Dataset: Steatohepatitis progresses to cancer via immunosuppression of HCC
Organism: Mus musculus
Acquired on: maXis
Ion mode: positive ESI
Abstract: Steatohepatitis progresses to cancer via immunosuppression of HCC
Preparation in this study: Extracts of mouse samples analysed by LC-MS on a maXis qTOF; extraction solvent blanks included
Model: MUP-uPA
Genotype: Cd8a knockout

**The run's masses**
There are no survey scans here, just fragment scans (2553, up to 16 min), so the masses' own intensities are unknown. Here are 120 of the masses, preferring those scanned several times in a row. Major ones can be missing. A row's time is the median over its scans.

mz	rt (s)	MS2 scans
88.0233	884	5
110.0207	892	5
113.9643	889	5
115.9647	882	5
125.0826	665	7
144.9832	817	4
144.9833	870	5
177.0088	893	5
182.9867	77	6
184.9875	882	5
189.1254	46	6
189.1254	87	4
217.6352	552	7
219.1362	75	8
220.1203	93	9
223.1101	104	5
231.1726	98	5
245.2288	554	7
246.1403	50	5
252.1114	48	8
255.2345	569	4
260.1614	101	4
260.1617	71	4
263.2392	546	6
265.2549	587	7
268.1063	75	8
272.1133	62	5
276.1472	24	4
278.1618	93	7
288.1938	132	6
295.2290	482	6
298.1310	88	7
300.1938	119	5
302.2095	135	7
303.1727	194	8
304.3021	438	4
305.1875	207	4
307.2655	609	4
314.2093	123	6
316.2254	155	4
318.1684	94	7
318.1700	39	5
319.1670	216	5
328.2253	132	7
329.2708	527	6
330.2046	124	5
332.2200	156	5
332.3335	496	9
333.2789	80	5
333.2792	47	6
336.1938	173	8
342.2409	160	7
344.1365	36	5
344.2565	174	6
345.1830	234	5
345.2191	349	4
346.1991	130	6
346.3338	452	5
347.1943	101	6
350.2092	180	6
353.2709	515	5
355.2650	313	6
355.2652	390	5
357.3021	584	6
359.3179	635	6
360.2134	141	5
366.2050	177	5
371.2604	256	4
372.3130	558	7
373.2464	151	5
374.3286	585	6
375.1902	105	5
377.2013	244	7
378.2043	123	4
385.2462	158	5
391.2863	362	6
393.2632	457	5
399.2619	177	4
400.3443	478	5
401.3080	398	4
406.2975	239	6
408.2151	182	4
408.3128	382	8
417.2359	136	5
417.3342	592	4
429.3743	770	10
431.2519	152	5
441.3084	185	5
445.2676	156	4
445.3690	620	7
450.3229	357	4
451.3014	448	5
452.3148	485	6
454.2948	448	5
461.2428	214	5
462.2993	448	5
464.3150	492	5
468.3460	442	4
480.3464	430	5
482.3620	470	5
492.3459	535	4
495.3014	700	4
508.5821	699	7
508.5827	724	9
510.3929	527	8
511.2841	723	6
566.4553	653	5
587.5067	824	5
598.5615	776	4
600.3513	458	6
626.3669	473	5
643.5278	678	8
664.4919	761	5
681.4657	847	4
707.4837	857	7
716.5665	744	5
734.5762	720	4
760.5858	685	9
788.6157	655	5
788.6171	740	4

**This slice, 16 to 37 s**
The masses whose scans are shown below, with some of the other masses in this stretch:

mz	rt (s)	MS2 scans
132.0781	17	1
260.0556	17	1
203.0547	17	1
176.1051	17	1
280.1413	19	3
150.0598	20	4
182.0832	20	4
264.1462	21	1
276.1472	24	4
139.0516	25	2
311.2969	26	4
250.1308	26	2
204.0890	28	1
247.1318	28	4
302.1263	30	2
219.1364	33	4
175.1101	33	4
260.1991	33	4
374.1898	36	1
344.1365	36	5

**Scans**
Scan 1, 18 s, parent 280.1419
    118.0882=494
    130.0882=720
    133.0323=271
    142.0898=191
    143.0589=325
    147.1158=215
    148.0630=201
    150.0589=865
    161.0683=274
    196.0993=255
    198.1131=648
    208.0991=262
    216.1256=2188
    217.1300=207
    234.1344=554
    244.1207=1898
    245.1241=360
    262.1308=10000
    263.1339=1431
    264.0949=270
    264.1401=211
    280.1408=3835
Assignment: Best ion formula, uncertain: C11H22NO7+.
Assigned peaks:
- 118.0882: C5H12NO2+
- 130.0882: C6H12NO2+
- 198.1131: C10H16NO3+
- 216.1256: C10H18NO4+
- 234.1344: C10H20NO5+
- 244.1207: C11H18NO5+
- 262.1308: C11H20NO6+
- 280.1408: C11H22NO7+ (precursor)

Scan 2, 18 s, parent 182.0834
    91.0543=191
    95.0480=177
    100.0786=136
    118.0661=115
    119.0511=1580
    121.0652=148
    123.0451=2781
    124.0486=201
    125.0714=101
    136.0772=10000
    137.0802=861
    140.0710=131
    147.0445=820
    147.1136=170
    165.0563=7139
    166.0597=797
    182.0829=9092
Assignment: Likely Tyrosine, NC(Cc1ccc(O)cc1)C(=O)O (C9H11NO3, [M+H]+).
Structure candidates for C9H11NO3 [M+H]+, most likely first:
- Tyrosine, NC(Cc1ccc(O)cc1)C(=O)O 0.90
- other 0.10
Assigned peaks:
- 119.0511: C8H7O+
- 123.0451: C7H7O2+
- 136.0772: C8H10NO+ tyrosine immonium
- 147.0445: C9H7O2+
- 165.0563: C9H9O3+
- 182.0829: C9H12NO3+ (precursor)

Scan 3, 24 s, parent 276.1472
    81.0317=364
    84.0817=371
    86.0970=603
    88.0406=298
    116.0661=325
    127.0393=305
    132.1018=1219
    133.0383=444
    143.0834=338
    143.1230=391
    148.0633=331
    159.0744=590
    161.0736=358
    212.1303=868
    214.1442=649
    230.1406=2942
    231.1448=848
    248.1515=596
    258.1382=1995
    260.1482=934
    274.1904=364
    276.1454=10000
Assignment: Best ion formula, uncertain: C12H22NO6+. A better scan would help confirm this.
Assigned peaks:
- 84.0817: C5H10N+
- 86.0970: C5H12N+
- 88.0406: C3H6NO2+
- 127.0393: C6H7O3+
- 132.1018: C6H14NO2+
- 212.1303: C11H18NO3+
- 214.1442: C11H20NO3+
- 230.1406: C11H20NO4+
- 248.1515: C11H22NO5+
- 276.1454: C12H22NO6+ (precursor)

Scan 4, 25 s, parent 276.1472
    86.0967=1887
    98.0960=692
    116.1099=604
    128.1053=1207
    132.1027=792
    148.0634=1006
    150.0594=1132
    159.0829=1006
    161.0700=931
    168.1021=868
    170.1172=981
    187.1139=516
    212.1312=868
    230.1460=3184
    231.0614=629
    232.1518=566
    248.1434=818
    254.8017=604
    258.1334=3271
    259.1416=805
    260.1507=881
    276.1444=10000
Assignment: Best ion formula, uncertain: C12H22NO6+.

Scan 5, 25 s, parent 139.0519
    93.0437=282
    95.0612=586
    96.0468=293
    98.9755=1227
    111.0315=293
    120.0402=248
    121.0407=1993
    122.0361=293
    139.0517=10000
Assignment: Likely formula C6H6N2O2 ([M+H]+, ion C6H7N2O2+).
Structure candidates for C6H6N2O2 [M+H]+, most likely first:
- Urocanic acid, O=C(O)C=Cc1cnc[nH]1 0.10
- other 0.90
Assigned peaks:
- 93.0437: C5H5N2+
- 95.0612: C5H7N2+
- 121.0407: C6H5N2O+
- 139.0517: C6H7N2O2+ (precursor)

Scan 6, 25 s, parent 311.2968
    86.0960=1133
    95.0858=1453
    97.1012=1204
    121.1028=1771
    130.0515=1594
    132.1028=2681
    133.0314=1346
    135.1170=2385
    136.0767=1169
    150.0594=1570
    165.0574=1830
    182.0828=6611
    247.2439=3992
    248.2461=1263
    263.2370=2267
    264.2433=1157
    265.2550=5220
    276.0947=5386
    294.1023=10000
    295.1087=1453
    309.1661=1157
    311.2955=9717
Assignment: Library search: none. No formula scored well. Mass differences fit C2H6O to 265.2550. Fragments with one fitting formula: 97.1012 C7H13+, 86.0960 C5H12N+.

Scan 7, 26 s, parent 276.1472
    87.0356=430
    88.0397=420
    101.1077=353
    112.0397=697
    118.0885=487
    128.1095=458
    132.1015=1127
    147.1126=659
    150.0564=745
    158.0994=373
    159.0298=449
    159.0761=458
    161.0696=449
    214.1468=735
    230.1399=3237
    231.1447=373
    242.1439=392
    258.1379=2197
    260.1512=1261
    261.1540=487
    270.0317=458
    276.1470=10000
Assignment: Best ion formula, uncertain: C12H22NO6+. A better scan would help confirm this.
Assigned peaks:
- 88.0397: C3H6NO2+
- 112.0397: C5H6NO2+
- 118.0885: C5H12NO2+
- 128.1095: C7H14NO+
- 132.1015: C6H14NO2+
- 150.0564: C8H8NO2+
- 159.0298: C6H7O5+
- 214.1468: C11H20NO3+
- 230.1399: C11H20NO4+
- 258.1379: C12H20NO5+
- 276.1470: C12H22NO6+ (precursor)

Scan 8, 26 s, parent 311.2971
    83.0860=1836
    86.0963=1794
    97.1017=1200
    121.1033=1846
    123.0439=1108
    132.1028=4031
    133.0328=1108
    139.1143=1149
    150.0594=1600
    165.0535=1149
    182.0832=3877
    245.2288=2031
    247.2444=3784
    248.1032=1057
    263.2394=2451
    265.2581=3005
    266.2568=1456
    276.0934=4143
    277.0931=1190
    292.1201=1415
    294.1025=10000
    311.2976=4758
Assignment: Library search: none. No formula scored well. Fragments with one fitting formula: 139.1143 C9H15O+, 97.1017 C7H13+, 86.0963 C5H12N+, 83.0860 C6H11+. Possible markers: 86.0963 (leucine or isoleucine immonium).

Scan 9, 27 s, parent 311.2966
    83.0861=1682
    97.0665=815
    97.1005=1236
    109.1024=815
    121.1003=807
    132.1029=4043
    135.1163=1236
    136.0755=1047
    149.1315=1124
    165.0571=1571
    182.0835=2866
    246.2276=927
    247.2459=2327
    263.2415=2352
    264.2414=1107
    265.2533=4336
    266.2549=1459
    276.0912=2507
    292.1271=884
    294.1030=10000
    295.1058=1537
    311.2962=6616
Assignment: The ion is C20H39O2+. A better scan would help confirm this. Much of the strong signal is not assigned to this ion.

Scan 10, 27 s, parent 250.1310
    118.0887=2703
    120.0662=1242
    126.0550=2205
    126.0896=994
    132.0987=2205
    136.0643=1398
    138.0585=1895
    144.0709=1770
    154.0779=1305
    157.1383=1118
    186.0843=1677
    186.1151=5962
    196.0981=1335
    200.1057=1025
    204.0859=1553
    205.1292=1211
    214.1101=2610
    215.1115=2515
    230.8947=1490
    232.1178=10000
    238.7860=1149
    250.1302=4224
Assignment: Likely formula C10H19NO6 ([M+H]+, ion C10H20NO6+). A better scan would help confirm this.
Assigned peaks:
- 118.0887: C5H12NO2+
- 120.0662: C4H10NO3+
- 126.0550: C6H8NO2+
- 186.1151: C9H16NO3+
- 196.0981: C10H14NO3+
- 204.0859: C8H14NO5+
- 214.1101: C10H16NO4+
- 232.1178: C10H18NO5+
- 250.1302: C10H20NO6+ (precursor)

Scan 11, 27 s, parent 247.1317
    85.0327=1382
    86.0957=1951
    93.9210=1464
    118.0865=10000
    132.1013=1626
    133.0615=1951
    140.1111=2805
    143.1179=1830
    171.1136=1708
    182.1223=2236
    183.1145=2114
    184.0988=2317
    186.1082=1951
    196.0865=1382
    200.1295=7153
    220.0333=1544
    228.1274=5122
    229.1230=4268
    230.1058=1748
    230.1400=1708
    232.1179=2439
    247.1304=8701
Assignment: Best ion formula, uncertain: C10H19N2O5+. A better scan would help confirm this.

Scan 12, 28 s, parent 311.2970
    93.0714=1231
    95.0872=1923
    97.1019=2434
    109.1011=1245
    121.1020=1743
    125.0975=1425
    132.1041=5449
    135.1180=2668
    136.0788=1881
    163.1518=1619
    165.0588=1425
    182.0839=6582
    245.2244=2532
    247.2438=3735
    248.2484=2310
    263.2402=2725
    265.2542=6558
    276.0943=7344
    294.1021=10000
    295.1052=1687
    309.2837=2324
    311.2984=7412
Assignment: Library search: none. No formula scored well. Mass differences fit C2H6O to 265.2542. Fragments with one fitting formula: 97.1019 C7H13+, 95.0872 C7H11+, 93.0714 C7H9+.

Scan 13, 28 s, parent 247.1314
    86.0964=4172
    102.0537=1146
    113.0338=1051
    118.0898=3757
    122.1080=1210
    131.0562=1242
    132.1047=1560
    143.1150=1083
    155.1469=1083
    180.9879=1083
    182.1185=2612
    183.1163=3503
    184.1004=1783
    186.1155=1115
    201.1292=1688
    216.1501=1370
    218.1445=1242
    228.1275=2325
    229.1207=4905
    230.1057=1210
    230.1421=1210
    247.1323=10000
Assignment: Best ion formula, uncertain: C10H19N2O5+.

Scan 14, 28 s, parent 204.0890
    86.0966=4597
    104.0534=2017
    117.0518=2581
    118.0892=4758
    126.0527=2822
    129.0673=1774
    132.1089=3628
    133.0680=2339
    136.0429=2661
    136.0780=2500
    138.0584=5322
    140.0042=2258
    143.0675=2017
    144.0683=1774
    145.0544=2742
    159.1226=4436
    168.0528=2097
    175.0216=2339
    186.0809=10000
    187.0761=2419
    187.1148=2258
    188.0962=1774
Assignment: The ion is C8H14NO5+. A better scan would help confirm this.

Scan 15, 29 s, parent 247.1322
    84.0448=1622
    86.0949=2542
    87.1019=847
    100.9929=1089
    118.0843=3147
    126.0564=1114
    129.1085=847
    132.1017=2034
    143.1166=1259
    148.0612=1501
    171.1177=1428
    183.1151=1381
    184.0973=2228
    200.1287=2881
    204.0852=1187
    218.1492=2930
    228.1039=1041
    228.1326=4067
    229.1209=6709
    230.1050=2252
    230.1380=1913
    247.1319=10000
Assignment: Best ion formula, uncertain: C10H19N2O5+. A better scan would help confirm this.

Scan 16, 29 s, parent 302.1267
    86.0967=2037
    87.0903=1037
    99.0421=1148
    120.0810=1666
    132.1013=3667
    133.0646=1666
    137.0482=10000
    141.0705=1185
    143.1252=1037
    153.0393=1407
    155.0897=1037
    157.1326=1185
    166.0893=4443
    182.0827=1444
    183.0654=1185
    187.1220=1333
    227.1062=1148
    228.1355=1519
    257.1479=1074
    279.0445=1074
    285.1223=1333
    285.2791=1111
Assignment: Best ion formula, uncertain: C14H16N5O3+. A better scan would help confirm this.
Assigned peaks:
- 87.0903: C4H11N2+
- 120.0810: C8H10N+
- 133.0646: C9H9O+
- 141.0705: C11H9+
- 182.0827: C9H12NO3+
- 187.1220: C12H15N2+

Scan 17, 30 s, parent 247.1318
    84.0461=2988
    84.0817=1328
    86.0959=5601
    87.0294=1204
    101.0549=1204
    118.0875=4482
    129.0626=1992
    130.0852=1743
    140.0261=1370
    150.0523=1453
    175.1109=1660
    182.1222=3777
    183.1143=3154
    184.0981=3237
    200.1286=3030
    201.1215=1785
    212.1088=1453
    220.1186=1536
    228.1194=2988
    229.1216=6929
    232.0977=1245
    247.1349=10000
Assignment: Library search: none. Ranked ion formulas (unconfirmed): C10H19N2O5+, score 0.12. Mass differences fit H2O to 229.1216, CH2O2 + H2O to 183.1143, C5H7NO3 to 118.0875. Fragments with one fitting formula: 118.0875 C5H12NO2+, 86.0959 C5H12N+, 84.0817 C5H10N+, 84.0461 C4H6NO+. Possible markers: 86.0959 (leucine or isoleucine immonium), 84.0817 (lysine or pipecolate immonium), 84.0461 (glutamate or glutamine fragment).

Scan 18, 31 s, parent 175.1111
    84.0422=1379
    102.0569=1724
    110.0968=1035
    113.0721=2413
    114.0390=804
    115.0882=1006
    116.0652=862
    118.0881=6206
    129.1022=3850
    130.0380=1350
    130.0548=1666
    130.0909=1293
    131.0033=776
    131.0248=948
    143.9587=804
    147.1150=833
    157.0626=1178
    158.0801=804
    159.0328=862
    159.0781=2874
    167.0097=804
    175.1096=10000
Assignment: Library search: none. No formula scored well. Mass differences fit CO to 147.1150, CH3NO to 130.0909. Fragments with one fitting formula: 118.0881 C5H12NO2+, 115.0882 C5H11N2O+, 102.0569 C4H8NO2+.

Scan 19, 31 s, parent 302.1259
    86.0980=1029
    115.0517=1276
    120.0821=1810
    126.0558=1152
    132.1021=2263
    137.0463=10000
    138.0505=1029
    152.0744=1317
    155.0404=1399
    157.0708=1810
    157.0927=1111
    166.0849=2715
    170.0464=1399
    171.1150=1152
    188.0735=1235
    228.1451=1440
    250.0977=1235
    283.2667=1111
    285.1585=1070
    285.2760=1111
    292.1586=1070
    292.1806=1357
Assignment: Best ion formula, uncertain: C14H16N5O3+.
Structure candidates for C14H15N5O3 [M+H]+, most likely first:
- CCOc1ccccc1NC(=O)C1CC(=O)n2ncnc2N1 0.32
- O=C1N2C(Oc3nccc4ncnn34)CCC2OC12CCC2 0.05
- other 0.63
Assigned peaks:
- 115.0517: C4H7N2O2+
- 120.0821: C8H10N+
- 126.0558: C6H8NO2+
- 137.0463: C5H5N4O+
- 188.0735: C11H10NO2+
- 250.0977: C10H12N5O3+

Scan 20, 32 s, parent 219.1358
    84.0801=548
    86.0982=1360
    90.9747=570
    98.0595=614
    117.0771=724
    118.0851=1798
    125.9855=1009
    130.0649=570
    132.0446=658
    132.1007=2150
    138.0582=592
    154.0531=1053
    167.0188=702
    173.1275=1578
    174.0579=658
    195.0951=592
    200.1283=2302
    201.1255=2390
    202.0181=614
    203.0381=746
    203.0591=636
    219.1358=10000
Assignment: Best ion formula, uncertain: C9H19N2O4+.

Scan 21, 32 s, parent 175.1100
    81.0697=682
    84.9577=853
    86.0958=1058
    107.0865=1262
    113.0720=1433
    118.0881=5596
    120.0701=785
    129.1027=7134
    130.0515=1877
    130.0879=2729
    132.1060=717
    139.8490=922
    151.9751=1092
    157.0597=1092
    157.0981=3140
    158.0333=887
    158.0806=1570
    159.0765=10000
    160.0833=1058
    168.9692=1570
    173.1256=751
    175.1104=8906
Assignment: Likely formula C7H14N2O3 ([M+H]+, ion C7H15N2O3+). A better scan would help confirm this.
Structure candidates for C7H14N2O3 [M+H]+, most likely first:
- Gly-Val, CC(C)C(NC(=O)CN)C(=O)O 0.34
- Glycylnorvaline, CCCC(NC(=O)CN)C(=O)O 0.11
- other 0.55
Assigned peaks:
- 81.0697: C6H9+
- 86.0958: C5H12N+
- 113.0720: C5H9N2O+
- 118.0881: C5H12NO2+
- 129.1027: C6H13N2O+
- 130.0515: C5H8NO3+
- 130.0879: C6H12NO2+
- 157.0981: C7H13N2O2+
- 158.0806: C7H12NO3+
- 159.0765: C6H11N2O3+
- 175.1104: C7H15N2O3+ (precursor)

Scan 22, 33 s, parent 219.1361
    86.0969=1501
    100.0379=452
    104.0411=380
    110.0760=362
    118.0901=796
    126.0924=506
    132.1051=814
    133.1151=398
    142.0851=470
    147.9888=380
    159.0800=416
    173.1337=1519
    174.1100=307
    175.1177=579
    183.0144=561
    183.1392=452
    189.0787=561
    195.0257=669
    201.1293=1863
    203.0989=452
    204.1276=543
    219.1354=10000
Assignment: Best ion formula, uncertain: C9H19N2O4+. A better scan would help confirm this.

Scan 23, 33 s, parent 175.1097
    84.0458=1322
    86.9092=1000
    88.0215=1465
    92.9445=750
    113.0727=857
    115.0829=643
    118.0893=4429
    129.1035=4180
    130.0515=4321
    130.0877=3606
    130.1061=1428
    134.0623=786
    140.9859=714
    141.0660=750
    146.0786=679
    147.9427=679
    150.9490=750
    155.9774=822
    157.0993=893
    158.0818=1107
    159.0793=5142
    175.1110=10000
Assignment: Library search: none. No formula scored well. Mass differences fit CH3NO to 130.0877, C2H7N to 130.0515, CH2O2 to 129.1035, C3H9NO2 to 84.0458. Fragments with one fitting formula: 113.0727 C5H9N2O+, 84.0458 C4H6NO+. Possible markers: 84.0458 (glutamate or glutamine fragment).

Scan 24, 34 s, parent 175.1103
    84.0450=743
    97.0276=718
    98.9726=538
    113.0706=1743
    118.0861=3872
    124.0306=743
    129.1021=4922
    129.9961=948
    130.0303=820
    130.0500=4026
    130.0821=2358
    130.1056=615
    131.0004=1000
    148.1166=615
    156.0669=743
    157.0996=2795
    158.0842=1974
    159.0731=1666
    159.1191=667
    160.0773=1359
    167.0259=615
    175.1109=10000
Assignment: Likely formula C7H14N2O3 ([M+H]+, ion C7H15N2O3+). Likely class: Carboxylic acids and derivatives. A better scan would help confirm this.
Structure candidates for C7H14N2O3 [M+H]+, most likely first:
- Gly-Val, CC(C)C(NC(=O)CN)C(=O)O 0.34
- Glycylnorvaline, CCCC(NC(=O)CN)C(=O)O 0.11
- other 0.55
Assigned peaks:
- 84.0450: C4H6NO+
- 97.0276: C5H5O2+
- 113.0706: C5H9N2O+
- 118.0861: C5H12NO2+
- 129.1021: C6H13N2O+
- 130.0500: C5H8NO3+
- 157.0996: C7H13N2O2+

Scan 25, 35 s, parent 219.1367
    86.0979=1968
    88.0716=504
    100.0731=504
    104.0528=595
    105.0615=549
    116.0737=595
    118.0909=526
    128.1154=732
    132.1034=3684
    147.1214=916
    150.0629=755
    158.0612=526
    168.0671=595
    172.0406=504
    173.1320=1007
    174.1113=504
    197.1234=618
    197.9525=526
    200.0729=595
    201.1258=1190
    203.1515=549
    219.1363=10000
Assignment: Likely formula C9H18N2O4 ([M+H]+, ion C9H19N2O4+).

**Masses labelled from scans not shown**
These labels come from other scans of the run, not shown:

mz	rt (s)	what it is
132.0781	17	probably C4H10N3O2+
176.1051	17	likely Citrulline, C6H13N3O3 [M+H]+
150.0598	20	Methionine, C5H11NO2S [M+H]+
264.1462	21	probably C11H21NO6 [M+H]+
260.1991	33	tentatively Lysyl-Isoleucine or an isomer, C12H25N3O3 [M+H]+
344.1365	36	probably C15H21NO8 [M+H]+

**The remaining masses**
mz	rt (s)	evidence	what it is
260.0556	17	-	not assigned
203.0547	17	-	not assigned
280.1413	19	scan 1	tentatively C11H22NO7+
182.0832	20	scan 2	likely Tyrosine, C9H11NO3 [M+H]+
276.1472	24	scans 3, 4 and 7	tentatively C12H22NO6+
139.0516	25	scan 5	probably C6H6N2O2 [M+H]+
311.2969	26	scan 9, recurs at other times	probably C20H39O2+ (the spectrum may be mixed) (perhaps background, or a peak's tail)
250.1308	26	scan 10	probably C10H19NO6 [M+H]+
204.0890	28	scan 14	probably C8H14NO5+
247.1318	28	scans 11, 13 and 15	tentatively C10H19N2O5+
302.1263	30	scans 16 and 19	tentatively C14H16N5O3+
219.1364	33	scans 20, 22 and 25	probably C9H18N2O4 [M+H]+
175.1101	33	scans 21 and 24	probably C7H14N2O3 [M+H]+
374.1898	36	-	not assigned